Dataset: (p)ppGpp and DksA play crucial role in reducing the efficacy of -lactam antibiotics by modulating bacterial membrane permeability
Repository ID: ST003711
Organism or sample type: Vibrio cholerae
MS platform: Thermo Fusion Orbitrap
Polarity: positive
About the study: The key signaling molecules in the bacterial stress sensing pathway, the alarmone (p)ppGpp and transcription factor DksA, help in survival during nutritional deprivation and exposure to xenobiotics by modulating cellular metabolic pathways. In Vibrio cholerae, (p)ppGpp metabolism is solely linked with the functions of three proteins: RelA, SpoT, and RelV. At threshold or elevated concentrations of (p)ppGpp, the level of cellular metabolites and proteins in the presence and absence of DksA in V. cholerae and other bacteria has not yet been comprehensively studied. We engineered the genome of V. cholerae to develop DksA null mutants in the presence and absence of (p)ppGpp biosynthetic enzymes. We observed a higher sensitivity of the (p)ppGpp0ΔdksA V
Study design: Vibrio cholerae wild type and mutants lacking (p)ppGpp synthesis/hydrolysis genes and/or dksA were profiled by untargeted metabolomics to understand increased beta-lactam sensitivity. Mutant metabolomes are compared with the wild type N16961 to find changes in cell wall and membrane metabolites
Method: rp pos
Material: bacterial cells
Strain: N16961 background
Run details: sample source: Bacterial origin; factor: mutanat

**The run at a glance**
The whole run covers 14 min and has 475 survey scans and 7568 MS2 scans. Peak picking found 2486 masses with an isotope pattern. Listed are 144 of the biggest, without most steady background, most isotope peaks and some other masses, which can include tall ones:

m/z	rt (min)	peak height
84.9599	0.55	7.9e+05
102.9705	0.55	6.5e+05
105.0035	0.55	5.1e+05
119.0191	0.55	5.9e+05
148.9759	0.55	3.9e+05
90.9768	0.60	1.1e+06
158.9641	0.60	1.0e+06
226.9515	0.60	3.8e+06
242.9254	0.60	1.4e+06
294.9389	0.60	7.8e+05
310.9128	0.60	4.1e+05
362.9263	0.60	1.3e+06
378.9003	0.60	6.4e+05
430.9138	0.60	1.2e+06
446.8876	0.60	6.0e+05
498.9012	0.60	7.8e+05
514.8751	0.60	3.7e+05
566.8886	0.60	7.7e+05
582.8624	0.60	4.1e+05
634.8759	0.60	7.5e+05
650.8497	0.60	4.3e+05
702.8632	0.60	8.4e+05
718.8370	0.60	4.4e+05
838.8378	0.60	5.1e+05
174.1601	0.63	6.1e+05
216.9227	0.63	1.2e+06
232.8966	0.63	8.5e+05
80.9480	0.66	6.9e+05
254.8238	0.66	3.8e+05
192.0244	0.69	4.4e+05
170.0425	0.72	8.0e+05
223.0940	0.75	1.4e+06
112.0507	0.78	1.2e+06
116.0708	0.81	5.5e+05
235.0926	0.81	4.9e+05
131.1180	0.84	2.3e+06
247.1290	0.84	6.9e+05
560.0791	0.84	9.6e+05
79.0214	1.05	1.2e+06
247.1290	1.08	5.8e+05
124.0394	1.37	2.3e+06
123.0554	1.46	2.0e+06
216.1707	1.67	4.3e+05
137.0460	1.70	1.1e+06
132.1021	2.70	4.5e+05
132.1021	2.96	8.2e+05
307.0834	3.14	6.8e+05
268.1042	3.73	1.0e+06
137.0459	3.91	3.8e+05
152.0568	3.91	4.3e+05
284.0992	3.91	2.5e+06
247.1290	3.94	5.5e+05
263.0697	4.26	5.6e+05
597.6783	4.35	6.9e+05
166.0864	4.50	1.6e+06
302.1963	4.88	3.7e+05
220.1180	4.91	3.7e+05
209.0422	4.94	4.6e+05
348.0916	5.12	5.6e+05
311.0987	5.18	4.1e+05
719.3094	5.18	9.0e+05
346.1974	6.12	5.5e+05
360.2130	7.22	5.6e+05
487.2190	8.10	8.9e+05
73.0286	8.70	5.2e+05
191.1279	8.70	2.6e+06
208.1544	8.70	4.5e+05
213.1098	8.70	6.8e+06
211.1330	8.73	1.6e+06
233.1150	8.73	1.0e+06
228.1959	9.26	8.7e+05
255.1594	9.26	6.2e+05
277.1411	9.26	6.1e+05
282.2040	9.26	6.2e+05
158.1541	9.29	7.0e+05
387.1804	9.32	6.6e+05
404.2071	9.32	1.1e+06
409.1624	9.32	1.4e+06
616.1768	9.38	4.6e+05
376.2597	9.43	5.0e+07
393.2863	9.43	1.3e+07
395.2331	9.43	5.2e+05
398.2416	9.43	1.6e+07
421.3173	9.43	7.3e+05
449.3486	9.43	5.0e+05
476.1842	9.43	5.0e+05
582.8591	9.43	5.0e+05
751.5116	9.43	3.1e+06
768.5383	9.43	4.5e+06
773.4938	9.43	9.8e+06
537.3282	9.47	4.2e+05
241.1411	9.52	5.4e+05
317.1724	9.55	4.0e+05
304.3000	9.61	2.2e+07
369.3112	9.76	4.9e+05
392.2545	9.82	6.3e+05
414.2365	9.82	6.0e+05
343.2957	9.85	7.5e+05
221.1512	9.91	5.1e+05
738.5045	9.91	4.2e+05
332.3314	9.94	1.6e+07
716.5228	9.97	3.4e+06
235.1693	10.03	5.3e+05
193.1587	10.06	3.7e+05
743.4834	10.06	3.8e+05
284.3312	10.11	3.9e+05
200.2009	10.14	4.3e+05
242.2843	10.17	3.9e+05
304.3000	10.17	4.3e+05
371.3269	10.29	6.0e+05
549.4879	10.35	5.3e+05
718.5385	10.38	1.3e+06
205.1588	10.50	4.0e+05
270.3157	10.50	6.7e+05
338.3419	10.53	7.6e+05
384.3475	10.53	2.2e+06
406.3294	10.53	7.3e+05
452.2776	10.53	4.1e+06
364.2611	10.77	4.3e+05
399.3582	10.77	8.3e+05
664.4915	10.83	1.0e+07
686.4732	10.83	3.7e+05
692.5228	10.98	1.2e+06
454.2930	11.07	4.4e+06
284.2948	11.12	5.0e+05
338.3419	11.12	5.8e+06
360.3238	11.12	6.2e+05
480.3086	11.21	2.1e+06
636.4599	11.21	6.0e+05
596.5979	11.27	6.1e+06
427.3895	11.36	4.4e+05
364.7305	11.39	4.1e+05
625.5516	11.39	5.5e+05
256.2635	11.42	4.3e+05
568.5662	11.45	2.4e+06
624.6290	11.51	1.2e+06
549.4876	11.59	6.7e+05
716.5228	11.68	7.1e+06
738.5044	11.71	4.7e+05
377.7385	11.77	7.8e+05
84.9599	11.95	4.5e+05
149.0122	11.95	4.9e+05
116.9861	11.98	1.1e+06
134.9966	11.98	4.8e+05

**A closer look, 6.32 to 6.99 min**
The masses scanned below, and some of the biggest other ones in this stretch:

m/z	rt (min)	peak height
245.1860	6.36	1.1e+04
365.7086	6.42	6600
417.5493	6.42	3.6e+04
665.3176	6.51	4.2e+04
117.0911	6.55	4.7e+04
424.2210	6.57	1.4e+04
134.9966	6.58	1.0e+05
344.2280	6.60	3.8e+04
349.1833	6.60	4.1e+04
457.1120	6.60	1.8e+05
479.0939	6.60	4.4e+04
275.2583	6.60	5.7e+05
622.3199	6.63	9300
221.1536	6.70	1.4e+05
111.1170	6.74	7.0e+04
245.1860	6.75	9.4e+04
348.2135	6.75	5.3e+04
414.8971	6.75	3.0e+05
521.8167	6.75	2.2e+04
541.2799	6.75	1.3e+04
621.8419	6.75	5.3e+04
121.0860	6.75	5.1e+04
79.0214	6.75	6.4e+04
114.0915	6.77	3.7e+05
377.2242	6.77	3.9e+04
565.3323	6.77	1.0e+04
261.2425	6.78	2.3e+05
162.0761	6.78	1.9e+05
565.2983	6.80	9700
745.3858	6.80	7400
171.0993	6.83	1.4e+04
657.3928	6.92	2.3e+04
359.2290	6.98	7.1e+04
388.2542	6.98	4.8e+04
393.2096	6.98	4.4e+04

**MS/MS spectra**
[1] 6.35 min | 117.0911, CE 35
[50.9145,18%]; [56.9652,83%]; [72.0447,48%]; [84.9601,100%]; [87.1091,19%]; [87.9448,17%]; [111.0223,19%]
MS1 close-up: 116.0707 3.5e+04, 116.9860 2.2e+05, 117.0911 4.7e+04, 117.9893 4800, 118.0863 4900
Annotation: C6H13O2+; most likely C6H12O2 as [M+H]+. No structure assigned. Some main peaks are unassigned, so the spectrum may be mixed. The spectrum may be mixed.

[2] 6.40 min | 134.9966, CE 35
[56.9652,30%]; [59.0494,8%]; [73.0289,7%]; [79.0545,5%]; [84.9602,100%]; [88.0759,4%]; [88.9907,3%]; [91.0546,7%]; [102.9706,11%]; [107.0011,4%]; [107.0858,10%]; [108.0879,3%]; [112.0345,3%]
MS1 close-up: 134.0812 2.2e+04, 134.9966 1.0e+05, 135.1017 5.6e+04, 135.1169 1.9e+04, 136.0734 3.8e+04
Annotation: Likely calcium adduct ion: CaC2H7O4+. The spectrum may be mixed.

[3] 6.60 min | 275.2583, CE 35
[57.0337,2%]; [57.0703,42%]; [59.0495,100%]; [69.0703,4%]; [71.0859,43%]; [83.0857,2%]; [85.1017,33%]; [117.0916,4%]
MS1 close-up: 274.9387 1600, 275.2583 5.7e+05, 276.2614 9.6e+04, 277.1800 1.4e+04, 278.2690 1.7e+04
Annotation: C16H35O3+; most likely C16H34O3 as [M+H]+. No structure assigned.
Possible structures for C16H34O3 [M+H]+ (probability):
  1-(1-decoxypropan-2-yloxy)propan-2-ol, CCCCCCCCCCOCC(C)OCC(C)O 0.11
  CC(C)CCCC(C)CCOCC(C)OCC(C)O (in silico) 0.08
  not listed 0.81
Annotated peaks:
  57.0703 C4H9+
  59.0495 C3H7O+
  71.0859 C5H11+
  85.1017 C6H13+
  117.0916 C6H13O2+

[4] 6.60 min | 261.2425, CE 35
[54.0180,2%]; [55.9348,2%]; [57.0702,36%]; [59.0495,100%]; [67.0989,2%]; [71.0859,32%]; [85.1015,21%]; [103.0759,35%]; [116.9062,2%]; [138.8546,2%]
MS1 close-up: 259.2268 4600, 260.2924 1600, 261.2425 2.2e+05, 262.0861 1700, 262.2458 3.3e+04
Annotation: C15H33O3+; most likely C15H32O3 as [M+H]+. No structure assigned. Class: Organooxygen compounds.
Possible structures for C15H32O3 [M+H]+ (probability):
  1-[2-(2-methoxyethoxy)ethoxy]decane, CCCCCCCCCCOCCOCCOC 0.45
  not listed 0.55
Annotated peaks:
  57.0702 C4H9+
  59.0495 C3H7O+
  71.0859 C5H11+
  85.1015 C6H13+
  103.0759 C5H11O2+

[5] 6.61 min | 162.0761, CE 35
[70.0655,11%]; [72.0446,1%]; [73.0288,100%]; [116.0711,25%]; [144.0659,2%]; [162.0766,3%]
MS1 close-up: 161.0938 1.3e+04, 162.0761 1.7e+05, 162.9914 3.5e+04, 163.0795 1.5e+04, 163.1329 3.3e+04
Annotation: The ion is C6H12NO4+.
Annotated peaks:
  70.0655 C4H8N+ loss of C2H4O4
  73.0288 C3H5O2+ loss of C3H7NO2
  116.0711 C5H10NO2+ loss of CH2O2
  162.0766 precursor

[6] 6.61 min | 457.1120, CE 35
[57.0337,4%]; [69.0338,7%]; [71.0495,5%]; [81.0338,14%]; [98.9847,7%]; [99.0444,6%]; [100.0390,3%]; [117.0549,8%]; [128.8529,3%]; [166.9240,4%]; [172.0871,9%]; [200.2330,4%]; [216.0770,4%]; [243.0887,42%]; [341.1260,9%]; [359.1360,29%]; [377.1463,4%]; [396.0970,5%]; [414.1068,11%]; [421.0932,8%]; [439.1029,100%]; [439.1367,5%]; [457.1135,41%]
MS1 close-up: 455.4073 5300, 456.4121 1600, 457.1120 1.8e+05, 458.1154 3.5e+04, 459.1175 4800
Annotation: flavin mononucleotide, C17H21N4O9P, [M+H]+, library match (level 2). SMILES Cc1cc2nc3c(O)nc(=O)nc-3n(CC(O)C(O)C(O)COP(=O)(O)O)c2cc1C.
Annotated peaks:
  57.0337 C3H5O+
  69.0338 C4H5O+
  71.0495 C4H7O+
  81.0338 C5H5O+
  98.9847 H4O4P+
  99.0444 C5H7O2+
  117.0549 C5H9O3+
  172.0871 C10H10N3+
  216.0770 C11H10N3O2+
  243.0887 C12H11N4O2+
  359.1360 C17H19N4O5+ loss of H3PO4
  377.1463 C17H21N4O6+ loss of HPO3
  396.0970 C16H19N3O7P+ loss of CH3NO2
  414.1068 C16H21N3O8P+ loss of HNCO
  421.0932 C17H18N4O7P+ loss of 2 H2O
  439.1029 C17H20N4O8P+ loss of H2O
  457.1135 precursor

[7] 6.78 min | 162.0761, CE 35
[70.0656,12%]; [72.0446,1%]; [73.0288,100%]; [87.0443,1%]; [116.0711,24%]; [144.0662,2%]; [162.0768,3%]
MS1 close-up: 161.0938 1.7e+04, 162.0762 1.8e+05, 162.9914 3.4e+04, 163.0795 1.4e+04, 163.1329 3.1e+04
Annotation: The ion is C6H12NO4+.
Annotated peaks:
  70.0656 C4H8N+ loss of C2H4O4
  73.0288 C3H5O2+ loss of C3H7NO2
  116.0711 C5H10NO2+ loss of CH2O2
  162.0768 precursor

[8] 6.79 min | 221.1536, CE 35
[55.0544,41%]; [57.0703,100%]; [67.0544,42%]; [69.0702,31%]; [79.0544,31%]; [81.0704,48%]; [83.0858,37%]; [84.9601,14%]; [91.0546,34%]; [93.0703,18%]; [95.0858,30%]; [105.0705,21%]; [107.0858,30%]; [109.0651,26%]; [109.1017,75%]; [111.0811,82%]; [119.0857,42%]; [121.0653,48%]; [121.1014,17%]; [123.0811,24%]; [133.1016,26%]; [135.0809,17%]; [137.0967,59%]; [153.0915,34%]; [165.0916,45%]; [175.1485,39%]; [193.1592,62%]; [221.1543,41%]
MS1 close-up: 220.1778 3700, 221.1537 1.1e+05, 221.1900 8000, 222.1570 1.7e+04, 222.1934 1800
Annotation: The ion is C14H21O2+.
Annotated peaks:
  55.0544 C4H7+
  57.0703 C4H9+
  67.0544 C5H7+
  69.0702 C5H9+
  79.0544 C6H7+
  81.0704 C6H9+
  83.0858 C6H11+
  91.0546 C7H7+
  93.0703 C7H9+
  95.0858 C7H11+
  105.0705 C8H9+
  107.0858 C8H11+
  109.0651 C7H9O+
  109.1017 C8H13+
  111.0811 C7H11O+
  119.0857 C9H11+
  121.0653 C8H9O+
  121.1014 C9H13+
  123.0811 C8H11O+ loss of C6H10O
  133.1016 C10H13+ loss of C4H8O2
  135.0809 C9H11O+ loss of C5H10O
  137.0967 C9H13O+ loss of C5H8O
  153.0915 C9H13O2+ loss of C5H8
  165.0916 C10H13O2+ loss of C4H8
  175.1485 C13H19+ loss of CH2O2
  193.1592 C13H21O+ loss of CO
  221.1543 precursor

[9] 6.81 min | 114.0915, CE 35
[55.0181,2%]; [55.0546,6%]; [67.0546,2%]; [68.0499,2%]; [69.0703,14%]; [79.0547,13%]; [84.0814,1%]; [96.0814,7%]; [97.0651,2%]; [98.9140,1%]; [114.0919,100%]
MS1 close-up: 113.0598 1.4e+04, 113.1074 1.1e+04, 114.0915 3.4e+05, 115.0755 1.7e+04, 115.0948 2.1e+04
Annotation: The ion is C6H12NO+.
Annotated peaks:
  55.0181 C3H3O+ loss of C3H9N
  55.0546 C4H7+ loss of C2H5NO
  67.0546 C5H7+ loss of CH5NO
  68.0499 C4H6N+ loss of C2H6O
  69.0703 C5H9+ loss of CH3NO
  79.0547 C6H7+ loss of H2O + NH3
  84.0814 C5H10N+ loss of CH2O
  96.0814 C6H10N+ loss of H2O
  97.0651 C6H9O+ loss of NH3
  114.0919 precursor

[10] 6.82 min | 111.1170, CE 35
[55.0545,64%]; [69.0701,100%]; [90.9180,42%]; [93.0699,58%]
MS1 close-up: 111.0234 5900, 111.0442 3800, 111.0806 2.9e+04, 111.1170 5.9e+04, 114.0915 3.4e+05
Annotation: The ion is C8H15+.
Annotated peaks:
  55.0545 C4H7+ loss of C4H8
  69.0701 C5H9+ loss of C3H6

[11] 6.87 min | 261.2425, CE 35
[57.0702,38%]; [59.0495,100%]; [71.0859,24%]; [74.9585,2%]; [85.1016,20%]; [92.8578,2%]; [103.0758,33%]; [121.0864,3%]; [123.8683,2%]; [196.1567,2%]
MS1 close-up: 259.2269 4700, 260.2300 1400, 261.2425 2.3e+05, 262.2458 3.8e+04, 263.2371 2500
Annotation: C15H33O3+; most likely C15H32O3 as [M+H]+. No structure assigned. Class: Organooxygen compounds.
Possible structures for C15H32O3 [M+H]+ (probability):
  1-[2-(2-methoxyethoxy)ethoxy]decane, CCCCCCCCCCOCCOCCOC 0.45
  not listed 0.55
Annotated peaks:
  57.0702 C4H9+
  59.0495 C3H7O+
  71.0859 C5H11+
  85.1016 C6H13+
  103.0758 C5H11O2+

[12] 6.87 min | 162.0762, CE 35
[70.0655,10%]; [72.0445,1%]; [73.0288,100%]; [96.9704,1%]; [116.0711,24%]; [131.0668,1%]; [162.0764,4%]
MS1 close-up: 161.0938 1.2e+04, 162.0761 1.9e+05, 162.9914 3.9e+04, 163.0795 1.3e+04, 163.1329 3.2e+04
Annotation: The ion is C6H12NO4+.
Annotated peaks:
  70.0655 C4H8N+ loss of C2H4O4
  73.0288 C3H5O2+ loss of C3H7NO2
  116.0711 C5H10NO2+ loss of CH2O2
  162.0764 precursor

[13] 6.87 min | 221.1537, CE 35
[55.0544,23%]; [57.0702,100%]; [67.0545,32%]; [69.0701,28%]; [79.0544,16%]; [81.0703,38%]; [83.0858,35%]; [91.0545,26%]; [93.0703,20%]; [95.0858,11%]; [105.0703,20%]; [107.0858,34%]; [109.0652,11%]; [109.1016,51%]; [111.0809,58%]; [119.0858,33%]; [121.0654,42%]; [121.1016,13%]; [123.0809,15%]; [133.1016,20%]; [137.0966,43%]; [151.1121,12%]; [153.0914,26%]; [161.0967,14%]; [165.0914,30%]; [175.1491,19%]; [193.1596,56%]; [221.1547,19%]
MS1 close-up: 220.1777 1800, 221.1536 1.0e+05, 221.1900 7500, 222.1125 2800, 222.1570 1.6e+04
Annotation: The ion is C14H21O2+.
Annotated peaks:
  55.0544 C4H7+
  57.0702 C4H9+
  67.0545 C5H7+
  69.0701 C5H9+
  79.0544 C6H7+
  81.0703 C6H9+
  83.0858 C6H11+
  91.0545 C7H7+
  93.0703 C7H9+
  95.0858 C7H11+
  105.0703 C8H9+
  107.0858 C8H11+
  109.0652 C7H9O+
  109.1016 C8H13+
  111.0809 C7H11O+
  119.0858 C9H11+
  121.0654 C8H9O+
  121.1016 C9H13+
  123.0809 C8H11O+ loss of C6H10O
  133.1016 C10H13+ loss of C4H8O2
  137.0966 C9H13O+ loss of C5H8O
  151.1121 C10H15O+ loss of C4H6O
  153.0914 C9H13O2+ loss of C5H8
  161.0967 C11H13O+ loss of C3H8O
  165.0914 C10H13O2+ loss of C4H8
  175.1491 C13H19+ loss of CH2O2
  193.1596 C13H21O+ loss of CO
  221.1547 precursor

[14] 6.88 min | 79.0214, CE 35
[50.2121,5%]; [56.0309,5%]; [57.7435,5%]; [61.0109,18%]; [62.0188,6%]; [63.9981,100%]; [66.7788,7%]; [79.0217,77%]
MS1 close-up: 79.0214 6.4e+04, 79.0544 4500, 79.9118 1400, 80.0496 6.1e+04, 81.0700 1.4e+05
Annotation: Best structure, with high confidence: Dimethyl sulfoxide, C[S+](C)[O-] (C2H6OS, [M+H]+).
Possible structures for C2H6OS [M+H]+ (probability):
  Dimethyl sulfoxide, C[S+](C)[O-] 0.90
  not listed 0.10
Annotated peaks:
  61.0109 C2H5S+ loss of H2O
  79.0217 precursor

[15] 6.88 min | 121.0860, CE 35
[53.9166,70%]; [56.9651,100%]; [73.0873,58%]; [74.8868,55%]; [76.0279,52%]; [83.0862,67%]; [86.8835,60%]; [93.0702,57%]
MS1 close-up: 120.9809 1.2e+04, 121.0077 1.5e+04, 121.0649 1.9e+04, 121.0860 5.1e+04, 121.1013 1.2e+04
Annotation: Best ion formula, uncertain: C5H13O3+. Some main peaks are unassigned, so the spectrum may be mixed. The spectrum may be mixed.

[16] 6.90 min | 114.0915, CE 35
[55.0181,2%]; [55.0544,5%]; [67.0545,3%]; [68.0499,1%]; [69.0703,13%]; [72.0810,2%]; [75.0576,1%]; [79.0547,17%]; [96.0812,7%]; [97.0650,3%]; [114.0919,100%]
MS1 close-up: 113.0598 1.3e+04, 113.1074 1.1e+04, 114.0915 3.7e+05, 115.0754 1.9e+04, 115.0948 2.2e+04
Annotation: The ion is C6H12NO+.
Annotated peaks:
  55.0181 C3H3O+ loss of C3H9N
  55.0544 C4H7+ loss of C2H5NO
  67.0545 C5H7+ loss of CH5NO
  68.0499 C4H6N+ loss of C2H6O
  69.0703 C5H9+ loss of CH3NO
  72.0810 C4H10N+ loss of C2H2O
  79.0547 C6H7+ loss of H2O + NH3
  96.0812 C6H10N+ loss of H2O
  97.0650 C6H9O+ loss of NH3
  114.0919 precursor

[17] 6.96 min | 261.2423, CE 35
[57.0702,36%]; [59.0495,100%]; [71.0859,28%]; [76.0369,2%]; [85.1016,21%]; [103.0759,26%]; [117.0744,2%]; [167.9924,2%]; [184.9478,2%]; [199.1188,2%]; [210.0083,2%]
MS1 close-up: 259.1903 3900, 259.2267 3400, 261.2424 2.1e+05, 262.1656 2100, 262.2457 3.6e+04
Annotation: C15H33O3+; most likely C15H32O3 as [M+H]+. No structure assigned. Class: Organooxygen compounds.
Possible structures for C15H32O3 [M+H]+ (probability):
  1-[2-(2-methoxyethoxy)ethoxy]decane, CCCCCCCCCCOCCOCCOC 0.45
  not listed 0.55
Annotated peaks:
  57.0702 C4H9+
  59.0495 C3H7O+
  71.0859 C5H11+
  85.1016 C6H13+
  103.0759 C5H11O2+

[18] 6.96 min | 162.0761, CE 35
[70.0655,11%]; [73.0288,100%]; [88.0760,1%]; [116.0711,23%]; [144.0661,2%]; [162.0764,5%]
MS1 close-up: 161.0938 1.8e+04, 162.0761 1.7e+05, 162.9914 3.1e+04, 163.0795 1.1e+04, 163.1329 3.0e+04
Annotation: The ion is C6H12NO4+.
Annotated peaks:
  70.0655 C4H8N+ loss of C2H4O4
  73.0288 C3H5O2+ loss of C3H7NO2
  116.0711 C5H10NO2+ loss of CH2O2
  162.0764 precursor

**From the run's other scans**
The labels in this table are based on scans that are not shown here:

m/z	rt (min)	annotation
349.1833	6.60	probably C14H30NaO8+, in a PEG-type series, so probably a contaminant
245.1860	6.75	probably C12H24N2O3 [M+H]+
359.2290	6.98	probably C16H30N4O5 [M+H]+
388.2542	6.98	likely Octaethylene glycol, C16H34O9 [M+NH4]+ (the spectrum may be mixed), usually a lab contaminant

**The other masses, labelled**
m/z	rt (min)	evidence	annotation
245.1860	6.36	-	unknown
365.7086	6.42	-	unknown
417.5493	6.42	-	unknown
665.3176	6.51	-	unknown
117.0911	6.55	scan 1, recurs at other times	probably C6H12O2 [M+H]+ (the spectrum may be mixed) (perhaps background, or a peak's tail)
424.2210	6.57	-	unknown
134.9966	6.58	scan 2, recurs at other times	probably a calcium adduct ion (perhaps background, or a peak's tail)
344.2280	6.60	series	likely a PEG-type polymer or detergent, one of a series 44.026 Da apart in neutral mass
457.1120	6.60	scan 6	putatively flavin mononucleotide, C17H21N4O9P [M+H]+
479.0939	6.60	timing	probably [M+Na]+ of the molecule that gives 457.1120 (putatively flavin mononucleotide)
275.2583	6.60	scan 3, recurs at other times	probably C16H34O3 [M+H]+ (perhaps background, or a peak's tail)
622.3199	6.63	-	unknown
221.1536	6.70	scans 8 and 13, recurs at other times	C14H21O2+ (perhaps background, or a peak's tail)
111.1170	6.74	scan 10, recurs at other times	C8H15+ (perhaps background, or a peak's tail)
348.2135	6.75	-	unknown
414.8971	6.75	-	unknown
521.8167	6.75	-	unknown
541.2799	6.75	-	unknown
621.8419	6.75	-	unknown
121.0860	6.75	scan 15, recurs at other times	tentatively C5H13O3+ (the spectrum may be mixed) (perhaps background, or a peak's tail)
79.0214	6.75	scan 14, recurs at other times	Dimethyl sulfoxide, C2H6OS [M+H]+, usually a lab contaminant (perhaps background, or a peak's tail)
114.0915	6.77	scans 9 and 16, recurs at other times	C6H12NO+ (perhaps background, or a peak's tail)
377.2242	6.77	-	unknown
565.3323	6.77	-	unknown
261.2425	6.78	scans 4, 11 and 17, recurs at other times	probably C15H32O3 [M+H]+ (perhaps background, or a peak's tail)
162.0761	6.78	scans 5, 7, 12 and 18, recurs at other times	C6H12NO4+ (perhaps background, or a peak's tail)
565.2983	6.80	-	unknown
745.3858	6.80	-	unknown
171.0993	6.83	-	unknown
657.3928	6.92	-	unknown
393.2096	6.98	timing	probably [M+Na]+ of the molecule that gives 388.2542 (likely Octaethylene glycol), usually a lab contaminant

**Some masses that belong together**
- At 6.60 min, 2 masses probably come from one molecule, putatively flavin mononucleotide (C17H21N4O9P): 457.1120 [M+H]+ and 479.0939 [M+Na]+.
- At 6.98 min, 2 masses probably come from one molecule, likely Octaethylene glycol (C16H34O9), usually a lab contaminant: 388.2542 [M+NH4]+ and 393.2096 [M+Na]+.